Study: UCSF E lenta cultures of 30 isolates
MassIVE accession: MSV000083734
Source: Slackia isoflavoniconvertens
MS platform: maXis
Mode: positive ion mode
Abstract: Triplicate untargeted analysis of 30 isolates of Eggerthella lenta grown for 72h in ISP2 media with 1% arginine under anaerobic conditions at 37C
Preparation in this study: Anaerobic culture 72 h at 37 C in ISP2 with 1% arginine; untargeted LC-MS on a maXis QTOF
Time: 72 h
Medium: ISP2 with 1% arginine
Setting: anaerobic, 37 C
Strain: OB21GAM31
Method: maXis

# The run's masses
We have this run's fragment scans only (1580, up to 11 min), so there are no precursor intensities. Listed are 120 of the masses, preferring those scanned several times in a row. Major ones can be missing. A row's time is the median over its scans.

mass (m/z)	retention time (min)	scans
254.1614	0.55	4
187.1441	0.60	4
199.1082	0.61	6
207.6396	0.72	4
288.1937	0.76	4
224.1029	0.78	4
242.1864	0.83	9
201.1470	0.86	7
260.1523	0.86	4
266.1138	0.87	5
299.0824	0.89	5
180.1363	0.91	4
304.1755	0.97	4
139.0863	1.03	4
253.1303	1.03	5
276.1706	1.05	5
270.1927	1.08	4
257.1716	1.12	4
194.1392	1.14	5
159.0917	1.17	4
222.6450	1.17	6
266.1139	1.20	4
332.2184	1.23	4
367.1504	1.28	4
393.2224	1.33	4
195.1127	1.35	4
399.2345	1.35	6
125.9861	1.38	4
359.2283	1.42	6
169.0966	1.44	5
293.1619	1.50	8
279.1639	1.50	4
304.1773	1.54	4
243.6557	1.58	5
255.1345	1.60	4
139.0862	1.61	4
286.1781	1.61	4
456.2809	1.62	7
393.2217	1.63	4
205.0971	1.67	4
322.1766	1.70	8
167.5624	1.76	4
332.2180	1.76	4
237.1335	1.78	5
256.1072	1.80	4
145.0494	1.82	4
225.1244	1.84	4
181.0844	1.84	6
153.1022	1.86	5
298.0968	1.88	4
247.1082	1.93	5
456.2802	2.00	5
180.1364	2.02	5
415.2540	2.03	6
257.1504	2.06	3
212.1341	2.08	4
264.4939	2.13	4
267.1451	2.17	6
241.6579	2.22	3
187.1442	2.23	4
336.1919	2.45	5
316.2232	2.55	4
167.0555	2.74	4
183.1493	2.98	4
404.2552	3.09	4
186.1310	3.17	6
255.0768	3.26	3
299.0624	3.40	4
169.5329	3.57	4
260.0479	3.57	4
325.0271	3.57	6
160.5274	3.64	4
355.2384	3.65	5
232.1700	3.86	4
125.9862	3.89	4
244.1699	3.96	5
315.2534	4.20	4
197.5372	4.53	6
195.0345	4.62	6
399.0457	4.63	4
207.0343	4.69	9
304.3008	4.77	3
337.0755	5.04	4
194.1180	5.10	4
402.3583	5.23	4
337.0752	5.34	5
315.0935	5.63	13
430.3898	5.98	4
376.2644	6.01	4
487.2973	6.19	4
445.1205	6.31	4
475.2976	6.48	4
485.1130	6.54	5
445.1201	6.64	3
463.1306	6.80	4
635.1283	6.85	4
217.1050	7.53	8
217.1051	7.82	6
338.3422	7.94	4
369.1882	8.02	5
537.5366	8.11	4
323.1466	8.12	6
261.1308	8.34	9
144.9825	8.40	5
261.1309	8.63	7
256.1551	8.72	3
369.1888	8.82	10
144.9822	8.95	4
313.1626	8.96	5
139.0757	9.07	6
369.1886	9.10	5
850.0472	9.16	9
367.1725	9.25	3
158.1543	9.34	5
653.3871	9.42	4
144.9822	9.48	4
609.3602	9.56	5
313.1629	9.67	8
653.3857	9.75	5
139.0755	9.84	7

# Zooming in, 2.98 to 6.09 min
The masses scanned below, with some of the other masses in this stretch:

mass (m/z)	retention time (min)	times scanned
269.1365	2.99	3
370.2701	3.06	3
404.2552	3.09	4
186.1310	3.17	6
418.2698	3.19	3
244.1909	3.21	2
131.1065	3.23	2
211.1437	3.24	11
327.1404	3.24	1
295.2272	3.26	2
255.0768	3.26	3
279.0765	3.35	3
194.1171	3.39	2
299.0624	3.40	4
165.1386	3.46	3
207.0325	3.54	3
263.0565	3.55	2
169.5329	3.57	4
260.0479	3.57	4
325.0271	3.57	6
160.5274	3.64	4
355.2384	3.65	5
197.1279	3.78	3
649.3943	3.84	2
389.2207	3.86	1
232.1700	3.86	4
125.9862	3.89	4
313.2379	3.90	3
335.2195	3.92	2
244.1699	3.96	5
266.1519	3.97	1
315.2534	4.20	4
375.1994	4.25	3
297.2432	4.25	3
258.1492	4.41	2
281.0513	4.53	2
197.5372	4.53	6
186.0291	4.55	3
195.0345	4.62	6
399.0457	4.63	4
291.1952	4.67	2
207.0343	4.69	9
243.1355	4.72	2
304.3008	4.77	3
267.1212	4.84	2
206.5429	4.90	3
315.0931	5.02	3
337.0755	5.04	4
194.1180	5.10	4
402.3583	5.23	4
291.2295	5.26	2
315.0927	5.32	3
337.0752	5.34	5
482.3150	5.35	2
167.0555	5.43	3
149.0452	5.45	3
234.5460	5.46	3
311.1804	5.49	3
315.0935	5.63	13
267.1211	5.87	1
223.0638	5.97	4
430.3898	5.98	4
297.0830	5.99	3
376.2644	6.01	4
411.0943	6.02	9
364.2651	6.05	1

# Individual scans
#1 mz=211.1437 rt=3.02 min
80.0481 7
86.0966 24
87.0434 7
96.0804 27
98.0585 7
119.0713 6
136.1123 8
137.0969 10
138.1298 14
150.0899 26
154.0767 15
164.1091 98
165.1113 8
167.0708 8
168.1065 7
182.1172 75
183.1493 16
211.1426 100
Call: Precursor loses CO to 183.1493. Small ions: 137.0969 C9H13O+, 136.1123 C9H14N+, 96.0804 C6H10N+, 87.0434 C4H7O2+, 86.0966 C5H12N+. Often a marker: 86.0966 (leucine or isoleucine immonium); isomers are possible. No confident formula. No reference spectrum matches.

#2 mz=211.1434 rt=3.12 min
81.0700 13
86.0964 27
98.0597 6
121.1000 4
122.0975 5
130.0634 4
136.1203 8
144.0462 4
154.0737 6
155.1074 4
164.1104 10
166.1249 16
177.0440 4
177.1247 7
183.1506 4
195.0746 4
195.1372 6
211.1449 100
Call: Ion formula probably C11H19N2O2+. This scan alone may not settle the call.

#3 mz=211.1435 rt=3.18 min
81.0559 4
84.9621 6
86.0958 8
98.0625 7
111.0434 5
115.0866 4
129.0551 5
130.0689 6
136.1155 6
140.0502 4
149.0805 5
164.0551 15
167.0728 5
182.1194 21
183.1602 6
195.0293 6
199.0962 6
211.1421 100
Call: Small ions: 115.0866 C5H11N2O+, 86.0958 C5H12N+. Often a marker: 86.0958 (leucine or isoleucine immonium); isomers are possible. No confident formula. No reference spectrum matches.

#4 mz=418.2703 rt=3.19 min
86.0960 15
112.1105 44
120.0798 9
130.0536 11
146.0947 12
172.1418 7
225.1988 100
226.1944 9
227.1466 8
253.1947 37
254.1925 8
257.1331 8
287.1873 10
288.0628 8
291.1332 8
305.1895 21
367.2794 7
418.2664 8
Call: Ion formula probably C23H36N3O4+. Much of the strong signal is not assigned to this ion.

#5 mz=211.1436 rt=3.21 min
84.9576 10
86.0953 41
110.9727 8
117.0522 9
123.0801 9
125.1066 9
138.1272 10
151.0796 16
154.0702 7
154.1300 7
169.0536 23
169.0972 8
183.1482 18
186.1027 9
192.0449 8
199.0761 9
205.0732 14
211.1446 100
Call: The ion is C11H19N2O2+. This scan alone may not settle the call.

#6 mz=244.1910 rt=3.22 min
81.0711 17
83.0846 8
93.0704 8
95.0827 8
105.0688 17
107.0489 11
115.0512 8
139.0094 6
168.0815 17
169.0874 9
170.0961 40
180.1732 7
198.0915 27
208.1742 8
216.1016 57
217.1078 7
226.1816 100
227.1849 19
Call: C13H26NO3+; most likely C13H25NO3 as [M+H]+. No structure assigned. Much of the strong signal is not assigned to this ion.

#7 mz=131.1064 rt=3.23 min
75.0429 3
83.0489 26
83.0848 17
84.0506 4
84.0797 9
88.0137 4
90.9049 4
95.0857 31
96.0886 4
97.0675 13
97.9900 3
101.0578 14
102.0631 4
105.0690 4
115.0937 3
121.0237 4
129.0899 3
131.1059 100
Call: Precursor loses 2 H2O to 95.0857. Small ions: 83.0848 C6H11+. No confident formula. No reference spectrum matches.

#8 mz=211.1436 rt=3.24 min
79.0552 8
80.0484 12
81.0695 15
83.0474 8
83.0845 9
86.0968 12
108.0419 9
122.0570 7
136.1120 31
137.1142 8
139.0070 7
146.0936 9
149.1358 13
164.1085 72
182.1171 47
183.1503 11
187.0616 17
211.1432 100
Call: The ion is C11H19N2O2+. This scan alone may not settle the call.

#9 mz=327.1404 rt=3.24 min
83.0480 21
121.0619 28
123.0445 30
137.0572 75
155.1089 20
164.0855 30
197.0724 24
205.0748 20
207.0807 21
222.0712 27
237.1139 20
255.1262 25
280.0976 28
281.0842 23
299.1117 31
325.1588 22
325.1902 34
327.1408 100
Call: Ion formula probably C14H24NaO7+. The call may need more than this one scan. Much of the strong signal is not assigned to this ion.

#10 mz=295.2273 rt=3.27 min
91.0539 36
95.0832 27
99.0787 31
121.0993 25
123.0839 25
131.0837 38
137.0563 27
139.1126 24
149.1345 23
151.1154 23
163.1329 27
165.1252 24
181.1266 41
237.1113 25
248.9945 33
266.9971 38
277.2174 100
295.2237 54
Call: Precursor loses H2O to 277.2174. Small ions: 163.1329 C8H19O3+, 139.1126 C9H15O+, 91.0539 C7H7+. Often a marker: 91.0539 (benzyl or tropylium); isomers are possible. No confident formula. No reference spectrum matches.

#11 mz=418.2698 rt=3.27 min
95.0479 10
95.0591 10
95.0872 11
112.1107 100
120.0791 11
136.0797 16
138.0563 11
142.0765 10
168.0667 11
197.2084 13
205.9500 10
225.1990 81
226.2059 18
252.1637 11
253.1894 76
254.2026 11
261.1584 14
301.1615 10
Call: Small ions: 168.0667 C8H10NO3+. No confident formula. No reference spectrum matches.

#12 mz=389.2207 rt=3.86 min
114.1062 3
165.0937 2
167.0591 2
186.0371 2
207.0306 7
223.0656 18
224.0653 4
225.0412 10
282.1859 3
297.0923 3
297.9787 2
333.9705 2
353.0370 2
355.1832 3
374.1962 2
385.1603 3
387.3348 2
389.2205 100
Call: No confident formula. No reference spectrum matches.

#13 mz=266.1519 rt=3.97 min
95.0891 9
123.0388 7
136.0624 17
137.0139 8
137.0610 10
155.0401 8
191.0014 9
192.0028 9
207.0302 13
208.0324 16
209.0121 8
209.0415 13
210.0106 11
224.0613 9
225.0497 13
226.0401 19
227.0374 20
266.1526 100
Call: Ion formula probably C16H21NNaO+. This ion alone may not settle the call.

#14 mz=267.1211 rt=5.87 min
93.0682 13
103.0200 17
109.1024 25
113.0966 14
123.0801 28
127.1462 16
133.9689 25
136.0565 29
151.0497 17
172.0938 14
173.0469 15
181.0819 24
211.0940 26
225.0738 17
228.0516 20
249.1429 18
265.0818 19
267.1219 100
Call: Ion formula probably C12H20NaO5+. The call may need more than this one scan.

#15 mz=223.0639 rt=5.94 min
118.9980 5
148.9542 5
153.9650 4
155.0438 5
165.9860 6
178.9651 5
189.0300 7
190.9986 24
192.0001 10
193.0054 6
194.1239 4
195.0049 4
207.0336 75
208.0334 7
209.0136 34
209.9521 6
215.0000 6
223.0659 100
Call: Ion formula probably C9H19S3+. This scan alone may not settle the call.
Possible structures for C9H18S3 [M+H]+ (probability):
- Trithioacetone, CC1(C)SC(C)(C)SC(C)(C)S1 (0.31)
- something else (0.69)
Assigned peaks:
- 118.9980 C4H7S2+
- 207.0336 C8H15S3+
- 223.0659 C9H19S3+ precursor

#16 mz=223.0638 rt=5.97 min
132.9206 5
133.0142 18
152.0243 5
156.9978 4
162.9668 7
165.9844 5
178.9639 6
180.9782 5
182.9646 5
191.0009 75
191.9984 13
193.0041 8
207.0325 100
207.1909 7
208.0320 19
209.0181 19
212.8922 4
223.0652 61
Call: Ion formula probably C9H19S3+. This scan alone may not settle the call.

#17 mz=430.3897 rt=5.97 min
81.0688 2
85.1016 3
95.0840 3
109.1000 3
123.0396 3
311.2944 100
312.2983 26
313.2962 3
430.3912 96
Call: [M]+ of C25H52NO4; a weak lead is bis(2-hydroxyethyl)-methyl-(2-octadecanoyloxyethyl)azanium, CCCCCCCCCCCCCCCCCC(=O)OCC[N+](C)(CCO)CCO or something close to it.
Assigned peaks:
- 311.2944 C20H39O2+
- 430.3912 C25H52NO4+ precursor

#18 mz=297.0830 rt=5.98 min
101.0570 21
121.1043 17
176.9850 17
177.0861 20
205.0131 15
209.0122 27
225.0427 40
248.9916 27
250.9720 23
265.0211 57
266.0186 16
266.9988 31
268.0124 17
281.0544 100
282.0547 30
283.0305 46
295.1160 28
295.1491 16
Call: Ion formula probably C12H13F3N2NaO2+. This scan alone may not settle the call. Much of the strong signal is not assigned to this ion.

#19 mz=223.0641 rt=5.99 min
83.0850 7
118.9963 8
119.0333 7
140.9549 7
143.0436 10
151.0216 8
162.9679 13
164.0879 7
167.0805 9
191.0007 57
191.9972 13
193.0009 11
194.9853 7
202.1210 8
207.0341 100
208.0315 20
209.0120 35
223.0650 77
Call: Ion formula probably C9H19S3+. This scan alone may not settle the call.

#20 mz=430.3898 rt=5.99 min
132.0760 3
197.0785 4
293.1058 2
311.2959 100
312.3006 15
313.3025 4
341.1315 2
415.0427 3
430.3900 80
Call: The ion is C25H52NO4+. This scan alone may not settle the call.
Possible structures for C25H52NO4 [M]+ (probability):
- bis(2-hydroxyethyl)-methyl-(2-octadecanoyloxyethyl)azanium, CCCCCCCCCCCCCCCCCC(=O)OCC[N+](C)(CCO)CCO (0.35)
- something else (0.65)
Assigned peaks:
- 311.2959 C20H39O2+
- 430.3900 C25H52NO4+ precursor

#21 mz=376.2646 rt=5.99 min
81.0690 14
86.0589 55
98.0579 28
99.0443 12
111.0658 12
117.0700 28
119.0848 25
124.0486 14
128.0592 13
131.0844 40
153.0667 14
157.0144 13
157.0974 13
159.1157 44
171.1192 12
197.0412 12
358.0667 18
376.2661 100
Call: The ion is C26H34NO+. This scan alone may not settle the call.

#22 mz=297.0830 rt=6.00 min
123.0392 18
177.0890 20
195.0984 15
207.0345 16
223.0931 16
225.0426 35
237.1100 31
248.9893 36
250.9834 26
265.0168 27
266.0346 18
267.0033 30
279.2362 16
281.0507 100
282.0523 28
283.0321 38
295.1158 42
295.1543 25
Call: Likely siloxane background ion.

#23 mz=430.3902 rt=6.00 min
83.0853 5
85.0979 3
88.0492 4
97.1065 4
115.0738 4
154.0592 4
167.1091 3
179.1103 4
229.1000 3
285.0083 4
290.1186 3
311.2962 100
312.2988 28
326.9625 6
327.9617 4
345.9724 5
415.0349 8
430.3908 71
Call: Ion formula probably C25H52NO4+.
Assigned peaks:
- 83.0853 C6H11+
- 311.2962 C20H39O2+
- 430.3908 C25H52NO4+ precursor

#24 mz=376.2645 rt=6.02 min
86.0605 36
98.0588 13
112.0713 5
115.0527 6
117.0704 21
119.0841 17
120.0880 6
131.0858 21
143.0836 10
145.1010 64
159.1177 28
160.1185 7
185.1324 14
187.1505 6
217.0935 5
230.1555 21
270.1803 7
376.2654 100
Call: C26H34NO+; most likely C26H33NO as [M+H]+. No structure assigned.
Assigned peaks:
- 86.0605 C4H8NO+
- 117.0704 C9H9+
- 131.0858 C10H11+
- 145.1010 C11H13+
- 159.1177 C12H15+
- 185.1324 C14H17+
- 230.1555 C15H20NO+
- 376.2654 C26H34NO+ precursor

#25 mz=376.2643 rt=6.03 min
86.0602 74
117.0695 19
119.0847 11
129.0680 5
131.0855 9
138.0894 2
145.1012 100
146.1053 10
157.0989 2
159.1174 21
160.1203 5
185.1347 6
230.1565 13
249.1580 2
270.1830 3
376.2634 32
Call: Ion formula probably C26H34NO+.
Assigned peaks:
- 86.0602 C4H8NO+
- 117.0695 C9H9+
- 119.0847 C9H11+
- 131.0855 C10H11+
- 145.1012 C11H13+
- 159.1174 C12H15+
- 376.2634 C26H34NO+ precursor

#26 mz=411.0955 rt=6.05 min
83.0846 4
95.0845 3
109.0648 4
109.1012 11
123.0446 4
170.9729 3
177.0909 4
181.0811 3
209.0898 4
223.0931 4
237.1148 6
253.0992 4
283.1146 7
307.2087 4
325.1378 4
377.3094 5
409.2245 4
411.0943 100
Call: Small ions: 123.0446 C7H7O2+, 109.1012 C8H13+. No confident formula. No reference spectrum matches.

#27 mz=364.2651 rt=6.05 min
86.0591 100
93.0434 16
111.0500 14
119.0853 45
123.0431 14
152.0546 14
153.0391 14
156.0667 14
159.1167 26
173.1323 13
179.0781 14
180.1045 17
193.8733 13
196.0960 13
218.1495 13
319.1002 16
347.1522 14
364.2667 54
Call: Small ions: 173.1323 C13H17+, 159.1167 C12H15+, 156.0667 C7H10NO3+, 119.0853 C9H11+. No confident formula. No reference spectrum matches.

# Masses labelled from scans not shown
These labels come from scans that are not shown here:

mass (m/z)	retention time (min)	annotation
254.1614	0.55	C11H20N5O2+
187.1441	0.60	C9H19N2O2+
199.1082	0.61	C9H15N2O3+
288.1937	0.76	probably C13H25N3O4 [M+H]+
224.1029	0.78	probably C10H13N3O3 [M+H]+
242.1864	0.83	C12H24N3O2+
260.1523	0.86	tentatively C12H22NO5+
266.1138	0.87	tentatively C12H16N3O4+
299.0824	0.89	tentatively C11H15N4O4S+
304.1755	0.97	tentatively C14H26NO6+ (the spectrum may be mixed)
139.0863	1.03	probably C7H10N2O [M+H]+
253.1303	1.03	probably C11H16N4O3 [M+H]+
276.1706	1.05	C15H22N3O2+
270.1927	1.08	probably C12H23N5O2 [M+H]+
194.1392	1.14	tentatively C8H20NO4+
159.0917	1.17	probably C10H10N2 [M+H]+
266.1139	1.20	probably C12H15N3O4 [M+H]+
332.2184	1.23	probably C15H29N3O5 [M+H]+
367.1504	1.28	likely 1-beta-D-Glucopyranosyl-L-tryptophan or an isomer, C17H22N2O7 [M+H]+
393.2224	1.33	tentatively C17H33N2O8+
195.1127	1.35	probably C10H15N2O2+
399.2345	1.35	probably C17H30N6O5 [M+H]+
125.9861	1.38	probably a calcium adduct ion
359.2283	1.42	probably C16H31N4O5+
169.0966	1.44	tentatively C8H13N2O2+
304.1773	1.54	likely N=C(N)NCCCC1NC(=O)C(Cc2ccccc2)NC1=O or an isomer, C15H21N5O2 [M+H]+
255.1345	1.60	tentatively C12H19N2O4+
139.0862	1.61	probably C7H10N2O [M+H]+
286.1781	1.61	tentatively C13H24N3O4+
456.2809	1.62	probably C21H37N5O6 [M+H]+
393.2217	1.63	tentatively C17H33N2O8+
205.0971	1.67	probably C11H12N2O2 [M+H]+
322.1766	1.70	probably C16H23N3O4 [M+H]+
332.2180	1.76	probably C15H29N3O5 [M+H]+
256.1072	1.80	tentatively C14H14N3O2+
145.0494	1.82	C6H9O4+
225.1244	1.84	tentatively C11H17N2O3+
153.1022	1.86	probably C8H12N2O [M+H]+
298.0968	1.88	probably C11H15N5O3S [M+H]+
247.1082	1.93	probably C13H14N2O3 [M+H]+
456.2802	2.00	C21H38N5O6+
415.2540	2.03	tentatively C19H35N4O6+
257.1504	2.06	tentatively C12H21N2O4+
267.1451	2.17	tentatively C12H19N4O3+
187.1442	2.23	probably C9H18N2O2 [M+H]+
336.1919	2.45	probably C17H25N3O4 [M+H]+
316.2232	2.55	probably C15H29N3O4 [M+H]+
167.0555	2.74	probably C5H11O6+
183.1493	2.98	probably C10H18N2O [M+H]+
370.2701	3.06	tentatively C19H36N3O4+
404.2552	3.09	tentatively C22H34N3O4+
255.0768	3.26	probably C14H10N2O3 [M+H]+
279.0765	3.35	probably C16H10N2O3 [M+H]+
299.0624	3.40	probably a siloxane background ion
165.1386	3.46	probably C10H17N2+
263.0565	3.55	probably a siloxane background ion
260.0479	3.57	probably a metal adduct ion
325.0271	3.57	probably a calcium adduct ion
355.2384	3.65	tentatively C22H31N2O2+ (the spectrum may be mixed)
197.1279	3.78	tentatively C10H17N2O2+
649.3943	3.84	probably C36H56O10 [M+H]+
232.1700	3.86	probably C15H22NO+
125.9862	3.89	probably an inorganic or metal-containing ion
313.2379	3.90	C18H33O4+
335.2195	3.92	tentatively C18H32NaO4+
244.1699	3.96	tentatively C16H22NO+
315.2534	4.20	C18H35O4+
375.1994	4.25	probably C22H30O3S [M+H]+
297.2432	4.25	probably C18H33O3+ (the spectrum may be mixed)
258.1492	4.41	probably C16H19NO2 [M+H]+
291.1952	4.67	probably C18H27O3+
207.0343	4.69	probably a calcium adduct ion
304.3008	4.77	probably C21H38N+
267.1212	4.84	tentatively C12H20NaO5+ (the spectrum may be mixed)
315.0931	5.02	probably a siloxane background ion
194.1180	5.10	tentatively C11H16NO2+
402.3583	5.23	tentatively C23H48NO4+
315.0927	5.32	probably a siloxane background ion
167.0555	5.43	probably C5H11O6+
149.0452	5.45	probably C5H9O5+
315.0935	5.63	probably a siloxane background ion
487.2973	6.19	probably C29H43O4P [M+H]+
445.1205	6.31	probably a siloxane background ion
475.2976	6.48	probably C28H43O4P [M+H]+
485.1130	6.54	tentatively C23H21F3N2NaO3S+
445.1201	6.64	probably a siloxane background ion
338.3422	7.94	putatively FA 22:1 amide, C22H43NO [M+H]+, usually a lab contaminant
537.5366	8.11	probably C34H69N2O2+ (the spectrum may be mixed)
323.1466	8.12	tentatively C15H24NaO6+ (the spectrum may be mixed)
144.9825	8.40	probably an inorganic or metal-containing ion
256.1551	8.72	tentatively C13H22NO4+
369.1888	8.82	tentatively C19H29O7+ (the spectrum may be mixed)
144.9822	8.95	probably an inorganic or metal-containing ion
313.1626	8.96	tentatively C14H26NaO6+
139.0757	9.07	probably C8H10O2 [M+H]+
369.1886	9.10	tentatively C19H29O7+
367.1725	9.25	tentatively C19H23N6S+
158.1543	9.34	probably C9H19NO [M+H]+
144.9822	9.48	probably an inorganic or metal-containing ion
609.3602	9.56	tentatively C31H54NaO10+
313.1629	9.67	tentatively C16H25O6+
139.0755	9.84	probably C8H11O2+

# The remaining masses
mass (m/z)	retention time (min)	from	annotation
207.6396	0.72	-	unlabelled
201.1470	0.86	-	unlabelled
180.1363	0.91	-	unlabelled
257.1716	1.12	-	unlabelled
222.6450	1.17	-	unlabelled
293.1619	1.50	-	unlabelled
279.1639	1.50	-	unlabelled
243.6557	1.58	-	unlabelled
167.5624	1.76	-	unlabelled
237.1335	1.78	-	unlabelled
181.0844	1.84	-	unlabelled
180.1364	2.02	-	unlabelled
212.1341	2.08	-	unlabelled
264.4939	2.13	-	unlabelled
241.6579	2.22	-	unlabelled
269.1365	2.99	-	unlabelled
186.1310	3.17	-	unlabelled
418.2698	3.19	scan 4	tentatively C23H36N3O4+ (the spectrum may be mixed)
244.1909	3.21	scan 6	probably C13H25NO3 [M+H]+ (the spectrum may be mixed)
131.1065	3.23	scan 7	unlabelled
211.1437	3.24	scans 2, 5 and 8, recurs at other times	tentatively C11H19N2O2+ (perhaps background, or a peak's tail)
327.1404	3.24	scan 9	tentatively C14H24NaO7+ (the spectrum may be mixed)
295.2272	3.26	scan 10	unlabelled
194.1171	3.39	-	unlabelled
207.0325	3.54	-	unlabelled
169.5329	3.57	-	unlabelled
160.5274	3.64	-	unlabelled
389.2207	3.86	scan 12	unlabelled
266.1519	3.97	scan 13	tentatively C16H21NNaO+
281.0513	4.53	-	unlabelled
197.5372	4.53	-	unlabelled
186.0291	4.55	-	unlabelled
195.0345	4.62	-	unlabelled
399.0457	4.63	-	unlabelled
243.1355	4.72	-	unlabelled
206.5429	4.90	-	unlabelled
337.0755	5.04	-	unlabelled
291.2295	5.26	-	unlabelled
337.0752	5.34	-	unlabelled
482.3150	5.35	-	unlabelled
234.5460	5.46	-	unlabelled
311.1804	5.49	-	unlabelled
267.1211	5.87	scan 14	tentatively C12H20NaO5+
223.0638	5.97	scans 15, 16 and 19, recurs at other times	tentatively C9H19S3+ (perhaps background, or a peak's tail)
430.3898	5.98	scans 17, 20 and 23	tentatively bis(2-hydroxyethyl)-methyl-(2-octadecanoyloxyethyl)azanium or an isomer, C25H52NO4 [M]+, usually a lab contaminant
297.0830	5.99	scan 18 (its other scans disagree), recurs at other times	tentatively C12H13F3N2NaO2+ (the spectrum may be mixed) (perhaps background, or a peak's tail)
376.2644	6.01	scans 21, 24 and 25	probably C26H33NO [M+H]+
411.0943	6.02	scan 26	unlabelled
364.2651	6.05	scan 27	unlabelled
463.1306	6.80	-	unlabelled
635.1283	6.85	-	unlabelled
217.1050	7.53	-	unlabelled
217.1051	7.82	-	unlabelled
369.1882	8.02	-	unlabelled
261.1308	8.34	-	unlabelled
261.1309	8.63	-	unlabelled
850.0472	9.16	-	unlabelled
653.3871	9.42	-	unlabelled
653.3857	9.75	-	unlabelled